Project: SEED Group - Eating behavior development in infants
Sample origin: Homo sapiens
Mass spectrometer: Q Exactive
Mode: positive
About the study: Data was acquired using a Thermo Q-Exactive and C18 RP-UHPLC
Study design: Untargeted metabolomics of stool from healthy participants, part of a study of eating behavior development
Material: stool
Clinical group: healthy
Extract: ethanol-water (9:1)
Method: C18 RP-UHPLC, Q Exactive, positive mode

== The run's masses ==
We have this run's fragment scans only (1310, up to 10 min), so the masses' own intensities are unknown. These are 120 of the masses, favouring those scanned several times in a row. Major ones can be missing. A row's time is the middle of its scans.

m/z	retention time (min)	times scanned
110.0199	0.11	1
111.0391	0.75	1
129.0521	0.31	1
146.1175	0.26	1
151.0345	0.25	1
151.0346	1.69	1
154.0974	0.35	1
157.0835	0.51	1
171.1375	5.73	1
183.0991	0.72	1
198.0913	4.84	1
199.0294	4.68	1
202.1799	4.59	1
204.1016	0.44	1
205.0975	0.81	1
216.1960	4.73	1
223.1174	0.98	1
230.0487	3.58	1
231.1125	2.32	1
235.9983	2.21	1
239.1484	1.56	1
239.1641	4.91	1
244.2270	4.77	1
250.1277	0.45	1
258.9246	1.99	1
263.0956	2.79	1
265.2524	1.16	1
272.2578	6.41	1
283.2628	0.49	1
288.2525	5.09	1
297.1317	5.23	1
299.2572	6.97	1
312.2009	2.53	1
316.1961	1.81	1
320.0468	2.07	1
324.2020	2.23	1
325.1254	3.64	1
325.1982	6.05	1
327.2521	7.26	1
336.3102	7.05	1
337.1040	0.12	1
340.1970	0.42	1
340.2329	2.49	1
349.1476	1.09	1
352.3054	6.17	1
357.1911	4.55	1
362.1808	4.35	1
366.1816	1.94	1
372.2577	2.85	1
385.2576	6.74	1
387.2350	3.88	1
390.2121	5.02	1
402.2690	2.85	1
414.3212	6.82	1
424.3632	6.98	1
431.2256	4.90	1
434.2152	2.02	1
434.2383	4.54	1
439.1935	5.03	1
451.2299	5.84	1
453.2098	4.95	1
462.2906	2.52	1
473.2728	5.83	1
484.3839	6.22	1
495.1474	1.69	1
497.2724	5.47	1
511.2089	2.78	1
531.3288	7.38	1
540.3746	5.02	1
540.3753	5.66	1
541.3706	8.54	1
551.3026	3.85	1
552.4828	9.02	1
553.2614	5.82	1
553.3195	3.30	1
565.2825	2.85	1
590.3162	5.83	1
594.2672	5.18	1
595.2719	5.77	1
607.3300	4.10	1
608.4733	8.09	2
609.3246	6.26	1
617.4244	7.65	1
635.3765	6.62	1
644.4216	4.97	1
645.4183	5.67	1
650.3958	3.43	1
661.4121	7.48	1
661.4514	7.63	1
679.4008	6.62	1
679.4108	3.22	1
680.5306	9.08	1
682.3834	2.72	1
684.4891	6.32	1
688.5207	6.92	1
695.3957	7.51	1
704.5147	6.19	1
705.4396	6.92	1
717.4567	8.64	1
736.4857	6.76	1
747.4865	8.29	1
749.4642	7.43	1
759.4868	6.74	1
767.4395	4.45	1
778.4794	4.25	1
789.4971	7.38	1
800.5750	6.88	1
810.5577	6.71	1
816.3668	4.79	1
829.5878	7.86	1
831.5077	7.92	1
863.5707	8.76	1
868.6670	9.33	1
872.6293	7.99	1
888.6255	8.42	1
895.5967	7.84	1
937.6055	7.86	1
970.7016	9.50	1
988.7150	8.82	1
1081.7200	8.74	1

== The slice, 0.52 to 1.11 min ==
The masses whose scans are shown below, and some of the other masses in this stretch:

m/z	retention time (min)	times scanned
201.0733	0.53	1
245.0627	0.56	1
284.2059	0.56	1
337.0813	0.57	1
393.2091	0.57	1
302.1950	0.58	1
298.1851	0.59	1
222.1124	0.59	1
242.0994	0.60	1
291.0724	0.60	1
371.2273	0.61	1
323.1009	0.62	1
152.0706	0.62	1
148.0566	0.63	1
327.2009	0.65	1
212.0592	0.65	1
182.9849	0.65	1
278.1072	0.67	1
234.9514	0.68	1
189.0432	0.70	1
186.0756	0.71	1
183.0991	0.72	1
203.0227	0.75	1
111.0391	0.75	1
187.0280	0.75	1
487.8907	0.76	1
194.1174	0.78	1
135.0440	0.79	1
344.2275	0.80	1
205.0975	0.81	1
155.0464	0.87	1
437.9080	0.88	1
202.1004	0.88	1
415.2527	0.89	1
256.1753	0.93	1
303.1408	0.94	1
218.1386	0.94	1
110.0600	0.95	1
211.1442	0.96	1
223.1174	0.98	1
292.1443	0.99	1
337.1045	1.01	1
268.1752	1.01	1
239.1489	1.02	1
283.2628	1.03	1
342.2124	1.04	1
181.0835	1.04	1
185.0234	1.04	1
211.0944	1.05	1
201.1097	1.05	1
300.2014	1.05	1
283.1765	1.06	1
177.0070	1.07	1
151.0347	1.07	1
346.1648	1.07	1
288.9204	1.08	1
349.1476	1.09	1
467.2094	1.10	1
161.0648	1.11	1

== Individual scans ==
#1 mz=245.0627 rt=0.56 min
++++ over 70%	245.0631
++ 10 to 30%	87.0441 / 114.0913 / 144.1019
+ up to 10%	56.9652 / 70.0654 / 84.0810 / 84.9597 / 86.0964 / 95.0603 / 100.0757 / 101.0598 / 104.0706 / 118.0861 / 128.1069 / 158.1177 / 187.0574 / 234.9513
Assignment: Low-mass fragments fit 95.0603 C5H7N2+, 87.0441 C4H7O2+.

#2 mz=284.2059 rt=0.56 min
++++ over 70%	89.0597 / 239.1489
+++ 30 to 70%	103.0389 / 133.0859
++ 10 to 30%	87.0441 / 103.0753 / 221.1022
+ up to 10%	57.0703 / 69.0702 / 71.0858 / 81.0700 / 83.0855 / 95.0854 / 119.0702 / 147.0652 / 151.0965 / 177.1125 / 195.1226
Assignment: Likely formula C12H26O6 ([M+NH4]+, ion C12H30NO6+).
Peak formulas, by exact mass: 57.0703 C4H9+; 69.0702 C5H9+; 71.0858 C5H11+; 81.0700 C6H9+; 83.0855 C6H11+; 87.0441 C4H7O2+; 89.0597 C4H9O2+; 95.0854 C7H11+; 103.0389 C4H7O3+; 103.0753 C5H11O2+; 119.0702 C5H11O3+; 147.0652 C6H11O4+; 151.0965 C6H15O4+; 195.1226 C8H19O5+; 239.1489 C10H23O6+

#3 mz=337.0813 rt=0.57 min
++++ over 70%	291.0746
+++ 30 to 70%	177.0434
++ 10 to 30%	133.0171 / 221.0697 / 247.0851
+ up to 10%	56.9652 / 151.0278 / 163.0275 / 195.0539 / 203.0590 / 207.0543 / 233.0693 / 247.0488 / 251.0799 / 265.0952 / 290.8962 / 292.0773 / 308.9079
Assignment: Reads as metal adduct ion.

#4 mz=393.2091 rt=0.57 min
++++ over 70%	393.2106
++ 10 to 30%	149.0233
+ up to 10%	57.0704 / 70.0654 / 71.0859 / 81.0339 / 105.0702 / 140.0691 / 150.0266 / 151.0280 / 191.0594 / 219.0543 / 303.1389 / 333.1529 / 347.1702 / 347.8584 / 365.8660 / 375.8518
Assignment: Low-mass fragments fit 105.0702 C8H9+, 81.0339 C5H5O+, 71.0859 C5H11+, 70.0654 C4H8N+, 57.0704 C4H9+.

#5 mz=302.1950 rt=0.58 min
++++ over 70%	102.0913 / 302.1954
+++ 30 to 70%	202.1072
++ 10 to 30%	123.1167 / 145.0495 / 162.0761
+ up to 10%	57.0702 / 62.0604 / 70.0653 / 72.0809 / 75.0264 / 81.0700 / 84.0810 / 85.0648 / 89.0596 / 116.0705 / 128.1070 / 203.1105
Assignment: [M+H]+ of C15H27NO5; a weak lead is CC1(C)CC(OC(=O)CCC(=O)O)CC(C)(C)N1CCO or something close to it.
Peak formulas, by exact mass: 57.0702 C4H9+; 62.0604 C2H8NO+; 81.0700 C6H9+; 84.0810 C5H10N+; 85.0648 C5H9O+; 102.0913 C5H12NO+; 116.0705 C5H10NO2+; 123.1167 C9H15+; 128.1070 C7H14NO+; 145.0495 C6H9O4+; 162.0761 C6H12NO4+; 202.1072 C9H16NO4+; 302.1954 precursor

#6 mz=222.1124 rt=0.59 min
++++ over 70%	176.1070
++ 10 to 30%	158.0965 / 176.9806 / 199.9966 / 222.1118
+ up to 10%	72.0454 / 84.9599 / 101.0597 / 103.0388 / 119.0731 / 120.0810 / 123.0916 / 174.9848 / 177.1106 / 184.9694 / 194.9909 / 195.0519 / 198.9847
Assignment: Likely formula C12H15NO3 ([M+H]+, ion C12H16NO3+). This scan alone may not settle the call.
Peak formulas, by exact mass: 158.0965 C11H12N+; 176.1070 C11H14NO+; 222.1118 precursor

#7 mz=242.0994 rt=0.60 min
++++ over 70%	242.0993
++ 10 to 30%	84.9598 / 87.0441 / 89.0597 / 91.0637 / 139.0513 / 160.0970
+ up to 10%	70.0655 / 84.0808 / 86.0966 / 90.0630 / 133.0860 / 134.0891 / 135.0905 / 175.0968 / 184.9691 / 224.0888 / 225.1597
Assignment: Likely formula C9H17NO5 ([M+Na]+, ion C9H17NNaO5+). This scan alone may not settle the call.
Candidates for C9H17NO5 [M+Na]+, with the chance of each: pantothenic acid, CC(C)(CO)C(O)C(=O)NCCC(=O)O 25%; not listed 75%
Peak formulas, by exact mass: 70.0655 C4H8N+; 84.0808 C5H10N+; 86.0966 C5H12N+; 87.0441 C4H7O2+; 89.0597 C4H9O2+; 160.0970 C7H14NO3+; 175.0968 C8H15O4+; 224.0888 C9H15NNaO4+; 242.0993 precursor

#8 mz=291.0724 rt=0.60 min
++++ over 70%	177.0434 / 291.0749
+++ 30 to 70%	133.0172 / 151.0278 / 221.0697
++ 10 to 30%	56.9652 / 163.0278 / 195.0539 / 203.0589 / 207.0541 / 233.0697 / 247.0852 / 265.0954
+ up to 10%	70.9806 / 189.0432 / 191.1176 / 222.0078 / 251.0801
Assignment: Probably not a sample metabolite as such: calcium adduct ion, CaC8H20O7Na+.

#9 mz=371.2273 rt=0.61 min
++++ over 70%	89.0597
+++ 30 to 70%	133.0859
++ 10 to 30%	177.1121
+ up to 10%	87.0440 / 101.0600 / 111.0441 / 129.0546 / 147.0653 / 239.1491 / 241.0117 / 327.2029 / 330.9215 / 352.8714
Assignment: Likely Octaethylene glycol, OCCOCCOCCOCCOCCOCCOCCOCCO (C16H34O9, [M+H]+). Class: Organooxygen compounds.
Candidates for C16H34O9 [M+H]+, with the chance of each: Octaethylene glycol, OCCOCCOCCOCCOCCOCCOCCOCCO 90%; not listed 10%
Peak formulas, by exact mass: 87.0440 C4H7O2+; 89.0597 C4H9O2+; 177.1121 C8H17O4+; 239.1491 C10H23O6+

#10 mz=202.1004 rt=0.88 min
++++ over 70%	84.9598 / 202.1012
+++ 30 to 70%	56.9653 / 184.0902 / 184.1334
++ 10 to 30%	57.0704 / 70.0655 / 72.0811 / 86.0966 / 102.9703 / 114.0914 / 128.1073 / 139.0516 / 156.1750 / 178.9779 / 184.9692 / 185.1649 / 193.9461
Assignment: Precursor loses H2O to 184.0902. Low-mass fragments fit 128.1073 C7H14NO+, 86.0966 C5H12N+, 72.0811 C4H10N+, 70.0655 C4H8N+, 57.0704 C4H9+. Possible markers: 86.0966 (leucine or isoleucine immonium), 70.0655 (proline immonium).

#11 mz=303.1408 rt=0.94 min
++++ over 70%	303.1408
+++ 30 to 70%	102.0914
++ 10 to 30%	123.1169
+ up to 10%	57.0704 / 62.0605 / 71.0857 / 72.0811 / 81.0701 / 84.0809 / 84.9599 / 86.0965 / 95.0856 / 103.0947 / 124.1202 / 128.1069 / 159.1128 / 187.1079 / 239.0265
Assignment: Tentative composition C12H24NaO7+. Another ion of the same compound would help confirm this.

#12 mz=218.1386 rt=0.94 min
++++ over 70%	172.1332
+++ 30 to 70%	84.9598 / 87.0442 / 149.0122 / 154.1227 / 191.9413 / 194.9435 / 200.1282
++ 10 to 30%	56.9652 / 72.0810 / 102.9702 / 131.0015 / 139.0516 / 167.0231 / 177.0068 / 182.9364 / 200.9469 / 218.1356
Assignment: The ion is C10H20NO4+.

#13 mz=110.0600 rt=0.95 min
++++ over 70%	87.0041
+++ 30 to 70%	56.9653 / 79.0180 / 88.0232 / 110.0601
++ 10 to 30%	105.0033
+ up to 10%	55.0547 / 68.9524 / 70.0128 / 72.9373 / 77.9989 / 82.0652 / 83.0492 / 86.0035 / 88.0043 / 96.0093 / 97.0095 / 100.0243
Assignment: Tentative composition C6H8NO+. This scan alone may not settle the call. Some main peaks are unassigned, so the spectrum may be mixed.

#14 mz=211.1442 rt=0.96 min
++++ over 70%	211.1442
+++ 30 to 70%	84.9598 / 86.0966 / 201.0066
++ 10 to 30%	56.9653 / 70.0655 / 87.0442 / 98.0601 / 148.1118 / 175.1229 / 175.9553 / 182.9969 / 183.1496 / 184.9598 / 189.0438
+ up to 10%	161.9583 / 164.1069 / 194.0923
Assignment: The ion is C11H19N2O2+.

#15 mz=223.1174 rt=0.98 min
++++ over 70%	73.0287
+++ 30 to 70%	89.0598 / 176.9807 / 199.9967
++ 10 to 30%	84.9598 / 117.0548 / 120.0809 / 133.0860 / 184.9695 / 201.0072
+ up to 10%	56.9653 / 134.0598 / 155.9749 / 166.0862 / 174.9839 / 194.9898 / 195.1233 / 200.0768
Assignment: Low-mass fragments fit 120.0809 C8H10N+, 117.0548 C5H9O3+, 89.0598 C4H9O2+, 73.0287 C3H5O2+. Possible markers: 120.0809 (phenylalanine immonium), 89.0598 (polyethylene glycol unit).

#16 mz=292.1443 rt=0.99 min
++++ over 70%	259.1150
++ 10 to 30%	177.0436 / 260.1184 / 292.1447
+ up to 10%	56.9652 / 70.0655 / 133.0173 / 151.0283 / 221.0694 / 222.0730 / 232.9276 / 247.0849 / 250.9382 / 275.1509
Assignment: Tentative composition C13H23N3NaOS+. Another ion of the same compound would help confirm this.

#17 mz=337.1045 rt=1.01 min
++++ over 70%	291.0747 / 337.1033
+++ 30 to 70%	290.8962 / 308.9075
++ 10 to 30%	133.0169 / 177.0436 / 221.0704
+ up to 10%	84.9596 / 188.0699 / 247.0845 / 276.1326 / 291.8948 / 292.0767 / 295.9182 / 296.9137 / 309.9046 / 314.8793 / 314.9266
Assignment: Tentative composition C18H18NaO5+. Another ion of the same compound would help confirm this. Some main peaks are unassigned, so the spectrum may be mixed.

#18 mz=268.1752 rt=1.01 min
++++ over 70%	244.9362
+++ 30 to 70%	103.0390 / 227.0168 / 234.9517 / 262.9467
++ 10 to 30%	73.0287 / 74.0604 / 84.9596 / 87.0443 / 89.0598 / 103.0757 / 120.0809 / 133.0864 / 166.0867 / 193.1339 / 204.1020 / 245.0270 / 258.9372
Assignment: Tentative composition C11H26NO6+. This spectrum alone may not be enough to confirm it. Some main peaks are unassigned, so the spectrum may be mixed.

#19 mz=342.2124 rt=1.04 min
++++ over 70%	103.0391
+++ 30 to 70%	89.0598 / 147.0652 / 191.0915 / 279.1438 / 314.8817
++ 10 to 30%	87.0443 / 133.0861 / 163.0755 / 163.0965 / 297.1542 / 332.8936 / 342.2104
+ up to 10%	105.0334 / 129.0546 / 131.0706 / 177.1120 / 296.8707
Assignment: Likely formula C14H28O8 ([M+NH4]+, ion C14H32NO8+).
Candidates for C14H28O8 [M+NH4]+, with the chance of each: CCOC(=O)COCCOCCOCCOCCOCCO 7%; CCOC(COCCOCCOCCOCC(=O)O)OCC (in silico) 5%; not listed 88%
Peak formulas, by exact mass: 87.0443 C4H7O2+; 89.0598 C4H9O2+; 103.0391 C4H7O3+; 105.0334 C7H5O+; 129.0546 C6H9O3+; 131.0706 C6H11O3+; 147.0652 C6H11O4+; 163.0755 C10H11O2+; 163.0965 C7H15O4+; 177.1120 C8H17O4+; 279.1438 C12H23O7+; 297.1542 C12H25O8+; 342.2104 precursor

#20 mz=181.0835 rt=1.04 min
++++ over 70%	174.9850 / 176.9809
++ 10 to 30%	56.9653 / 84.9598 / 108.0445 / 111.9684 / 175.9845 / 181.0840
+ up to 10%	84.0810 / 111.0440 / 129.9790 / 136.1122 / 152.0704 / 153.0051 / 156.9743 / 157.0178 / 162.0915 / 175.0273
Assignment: Not annotated.

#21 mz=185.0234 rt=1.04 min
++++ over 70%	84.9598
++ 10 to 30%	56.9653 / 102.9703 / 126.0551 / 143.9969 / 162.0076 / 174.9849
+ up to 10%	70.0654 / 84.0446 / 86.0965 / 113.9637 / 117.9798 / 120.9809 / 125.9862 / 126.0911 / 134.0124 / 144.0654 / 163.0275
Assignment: Probably not a sample metabolite as such: calcium adduct ion, CaC5H9N2O3+.

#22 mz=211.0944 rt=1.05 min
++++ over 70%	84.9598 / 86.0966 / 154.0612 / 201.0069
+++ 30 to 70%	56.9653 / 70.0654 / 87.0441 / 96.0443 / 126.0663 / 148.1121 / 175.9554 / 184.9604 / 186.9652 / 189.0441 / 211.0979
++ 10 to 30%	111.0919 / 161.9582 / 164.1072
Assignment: Low-mass fragments fit 87.0441 C4H7O2+, 70.0654 C4H8N+. Possible markers: 70.0654 (proline immonium).

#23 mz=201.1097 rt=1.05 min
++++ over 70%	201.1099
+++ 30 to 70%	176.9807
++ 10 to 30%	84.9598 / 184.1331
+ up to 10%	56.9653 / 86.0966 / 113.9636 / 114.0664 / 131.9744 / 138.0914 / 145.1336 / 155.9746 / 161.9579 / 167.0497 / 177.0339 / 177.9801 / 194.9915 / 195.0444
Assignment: Unknown.

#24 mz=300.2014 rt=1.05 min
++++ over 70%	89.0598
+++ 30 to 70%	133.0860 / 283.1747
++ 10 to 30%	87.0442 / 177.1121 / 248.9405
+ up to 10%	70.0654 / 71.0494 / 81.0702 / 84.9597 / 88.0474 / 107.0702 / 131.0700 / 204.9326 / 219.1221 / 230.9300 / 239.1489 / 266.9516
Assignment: Likely Hexaethylene glycol, OCCOCCOCCOCCOCCOCCO (C12H26O7, [M+NH4]+). Class: Organooxygen compounds.
Candidates for C12H26O7 [M+NH4]+, with the chance of each: Hexaethylene glycol, OCCOCCOCCOCCOCCOCCO 90%; not listed 10%
Peak formulas, by exact mass: 81.0702 C6H9+; 87.0442 C4H7O2+; 89.0598 C4H9O2+; 283.1747 C12H27O7+

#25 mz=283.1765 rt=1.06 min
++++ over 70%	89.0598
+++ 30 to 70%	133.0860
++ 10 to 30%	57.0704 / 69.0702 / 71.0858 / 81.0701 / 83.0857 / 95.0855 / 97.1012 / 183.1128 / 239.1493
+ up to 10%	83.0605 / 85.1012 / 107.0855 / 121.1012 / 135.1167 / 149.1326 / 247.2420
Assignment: Comes out with scan 24, and the two masses fit one molecule, C12H26O7, as [M+NH4]+ there and [M+H]+ here. Likely Hexaethylene glycol, OCCOCCOCCOCCOCCOCCO or a close isomer (C12H26O7, [M+H]+).
Candidates for C12H26O7 [M+H]+, with the chance of each: Hexaethylene glycol, OCCOCCOCCOCCOCCOCCO 49%; not listed 51%
Peak formulas, by exact mass: 57.0704 C4H9+; 69.0702 C5H9+; 71.0858 C5H11+; 81.0701 C6H9+; 83.0857 C6H11+; 85.1012 C6H13+; 89.0598 C4H9O2+; 95.0855 C7H11+; 97.1012 C7H13+; 107.0855 C8H11+; 121.1012 C9H13+; 135.1167 C10H15+; 149.1326 C11H17+; 239.1493 C10H23O6+

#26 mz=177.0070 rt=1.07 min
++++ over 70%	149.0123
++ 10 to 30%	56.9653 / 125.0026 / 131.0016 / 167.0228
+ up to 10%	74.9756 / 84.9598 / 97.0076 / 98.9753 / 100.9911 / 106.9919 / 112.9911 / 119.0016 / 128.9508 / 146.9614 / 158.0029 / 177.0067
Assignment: Reads as metal adduct ion.

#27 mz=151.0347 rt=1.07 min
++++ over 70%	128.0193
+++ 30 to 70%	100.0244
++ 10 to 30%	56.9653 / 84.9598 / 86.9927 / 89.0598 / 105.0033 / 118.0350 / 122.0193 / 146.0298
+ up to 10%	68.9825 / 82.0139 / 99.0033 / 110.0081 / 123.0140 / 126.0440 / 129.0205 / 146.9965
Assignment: Probably not a sample metabolite as such: magnesium adduct ion, MgC5H7N2O2+.

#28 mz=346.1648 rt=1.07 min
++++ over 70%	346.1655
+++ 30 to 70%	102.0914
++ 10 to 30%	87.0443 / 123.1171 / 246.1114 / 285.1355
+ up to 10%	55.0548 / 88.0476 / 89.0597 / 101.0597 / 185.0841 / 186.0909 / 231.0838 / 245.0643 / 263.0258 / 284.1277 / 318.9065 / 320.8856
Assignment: Tentative composition C19H24NO5+. This spectrum alone may not be enough to confirm it.
Peak formulas, by exact mass: 55.0548 C4H7+; 87.0443 C4H7O2+; 101.0597 C5H9O2+; 123.1171 C9H15+; 186.0909 C12H12NO+; 246.1114 C14H16NO3+; 284.1277 C17H18NO3+; 285.1355 C17H19NO3+•; 346.1655 precursor

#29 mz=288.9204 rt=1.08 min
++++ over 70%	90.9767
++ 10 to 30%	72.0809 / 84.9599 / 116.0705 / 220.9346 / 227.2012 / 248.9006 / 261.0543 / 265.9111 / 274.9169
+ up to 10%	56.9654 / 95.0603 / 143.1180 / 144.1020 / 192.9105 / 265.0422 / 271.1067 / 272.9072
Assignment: Reads as inorganic or metal-containing ion. This scan alone may not settle the call.

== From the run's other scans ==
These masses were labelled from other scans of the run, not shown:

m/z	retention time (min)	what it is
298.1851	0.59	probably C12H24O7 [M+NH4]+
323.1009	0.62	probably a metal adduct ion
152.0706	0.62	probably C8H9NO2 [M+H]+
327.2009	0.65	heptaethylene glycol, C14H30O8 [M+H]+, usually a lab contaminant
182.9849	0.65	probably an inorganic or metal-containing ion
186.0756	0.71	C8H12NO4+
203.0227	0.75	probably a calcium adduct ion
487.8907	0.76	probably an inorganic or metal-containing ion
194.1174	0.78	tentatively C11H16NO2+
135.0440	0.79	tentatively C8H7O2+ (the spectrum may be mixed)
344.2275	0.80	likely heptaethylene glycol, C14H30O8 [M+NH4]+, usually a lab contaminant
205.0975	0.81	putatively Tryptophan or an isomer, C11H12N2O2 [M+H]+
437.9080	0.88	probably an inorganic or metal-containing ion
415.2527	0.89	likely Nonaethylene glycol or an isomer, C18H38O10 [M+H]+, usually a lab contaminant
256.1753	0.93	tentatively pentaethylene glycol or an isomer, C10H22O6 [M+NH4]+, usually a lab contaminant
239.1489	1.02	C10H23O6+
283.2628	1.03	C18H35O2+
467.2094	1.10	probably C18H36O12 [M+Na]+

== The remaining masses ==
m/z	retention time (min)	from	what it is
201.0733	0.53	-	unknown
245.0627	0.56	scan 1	unknown
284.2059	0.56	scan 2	probably C12H26O6 [M+NH4]+
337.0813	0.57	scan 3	probably a metal adduct ion
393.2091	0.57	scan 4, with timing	probably [M+Na]+ of the molecule that gives 371.2273 (likely Octaethylene glycol), usually a lab contaminant
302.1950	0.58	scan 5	tentatively CC1(C)CC(OC(=O)CCC(=O)O)CC(C)(C)N1CCO or an isomer, C15H27NO5 [M+H]+, usually a lab contaminant
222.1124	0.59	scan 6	probably C12H15NO3 [M+H]+
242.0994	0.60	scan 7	probably C9H17NO5 [M+Na]+
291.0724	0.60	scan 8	probably a calcium adduct ion
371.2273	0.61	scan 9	likely Octaethylene glycol, C16H34O9 [M+H]+, usually a lab contaminant
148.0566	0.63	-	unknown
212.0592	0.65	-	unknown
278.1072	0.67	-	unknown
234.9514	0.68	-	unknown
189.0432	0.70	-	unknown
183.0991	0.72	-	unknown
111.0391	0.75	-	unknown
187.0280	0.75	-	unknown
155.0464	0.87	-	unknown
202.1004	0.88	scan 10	unknown
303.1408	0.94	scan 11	tentatively C12H24NaO7+
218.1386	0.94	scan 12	probably C10H20NO4+
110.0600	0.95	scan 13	tentatively C6H8NO+ (the spectrum may be mixed)
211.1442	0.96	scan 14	probably C11H19N2O2+
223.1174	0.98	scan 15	unknown
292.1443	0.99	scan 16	tentatively C13H23N3NaOS+
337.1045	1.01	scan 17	tentatively C18H18NaO5+ (the spectrum may be mixed)
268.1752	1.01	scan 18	tentatively C11H26NO6+ (the spectrum may be mixed)
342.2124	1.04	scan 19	probably C14H28O8 [M+NH4]+
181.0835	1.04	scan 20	unknown
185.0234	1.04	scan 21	probably a calcium adduct ion
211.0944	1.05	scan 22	unknown
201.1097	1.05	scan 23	unknown
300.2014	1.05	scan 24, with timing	probably [M+NH4]+ of the molecule that gives 283.1765 (likely Hexaethylene glycol or an isomer), usually a lab contaminant
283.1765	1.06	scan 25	likely Hexaethylene glycol or an isomer, C12H26O7 [M+H]+, usually a lab contaminant
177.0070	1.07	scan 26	probably a metal adduct ion
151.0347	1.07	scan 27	probably a magnesium adduct ion
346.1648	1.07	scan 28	tentatively C19H24NO5+
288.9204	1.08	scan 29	probably an inorganic or metal-containing ion
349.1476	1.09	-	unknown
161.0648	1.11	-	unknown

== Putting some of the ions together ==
- At 0.61 min, 2 masses probably come from one molecule, likely Octaethylene glycol (C16H34O9), usually a lab contaminant: 371.2273 [M+H]+ and 393.2091 [M+Na]+.
- At 1.06 min, 2 masses probably come from one molecule, likely Hexaethylene glycol or an isomer (C12H26O7), usually a lab contaminant: 283.1765 [M+H]+ and 300.2014 [M+NH4]+.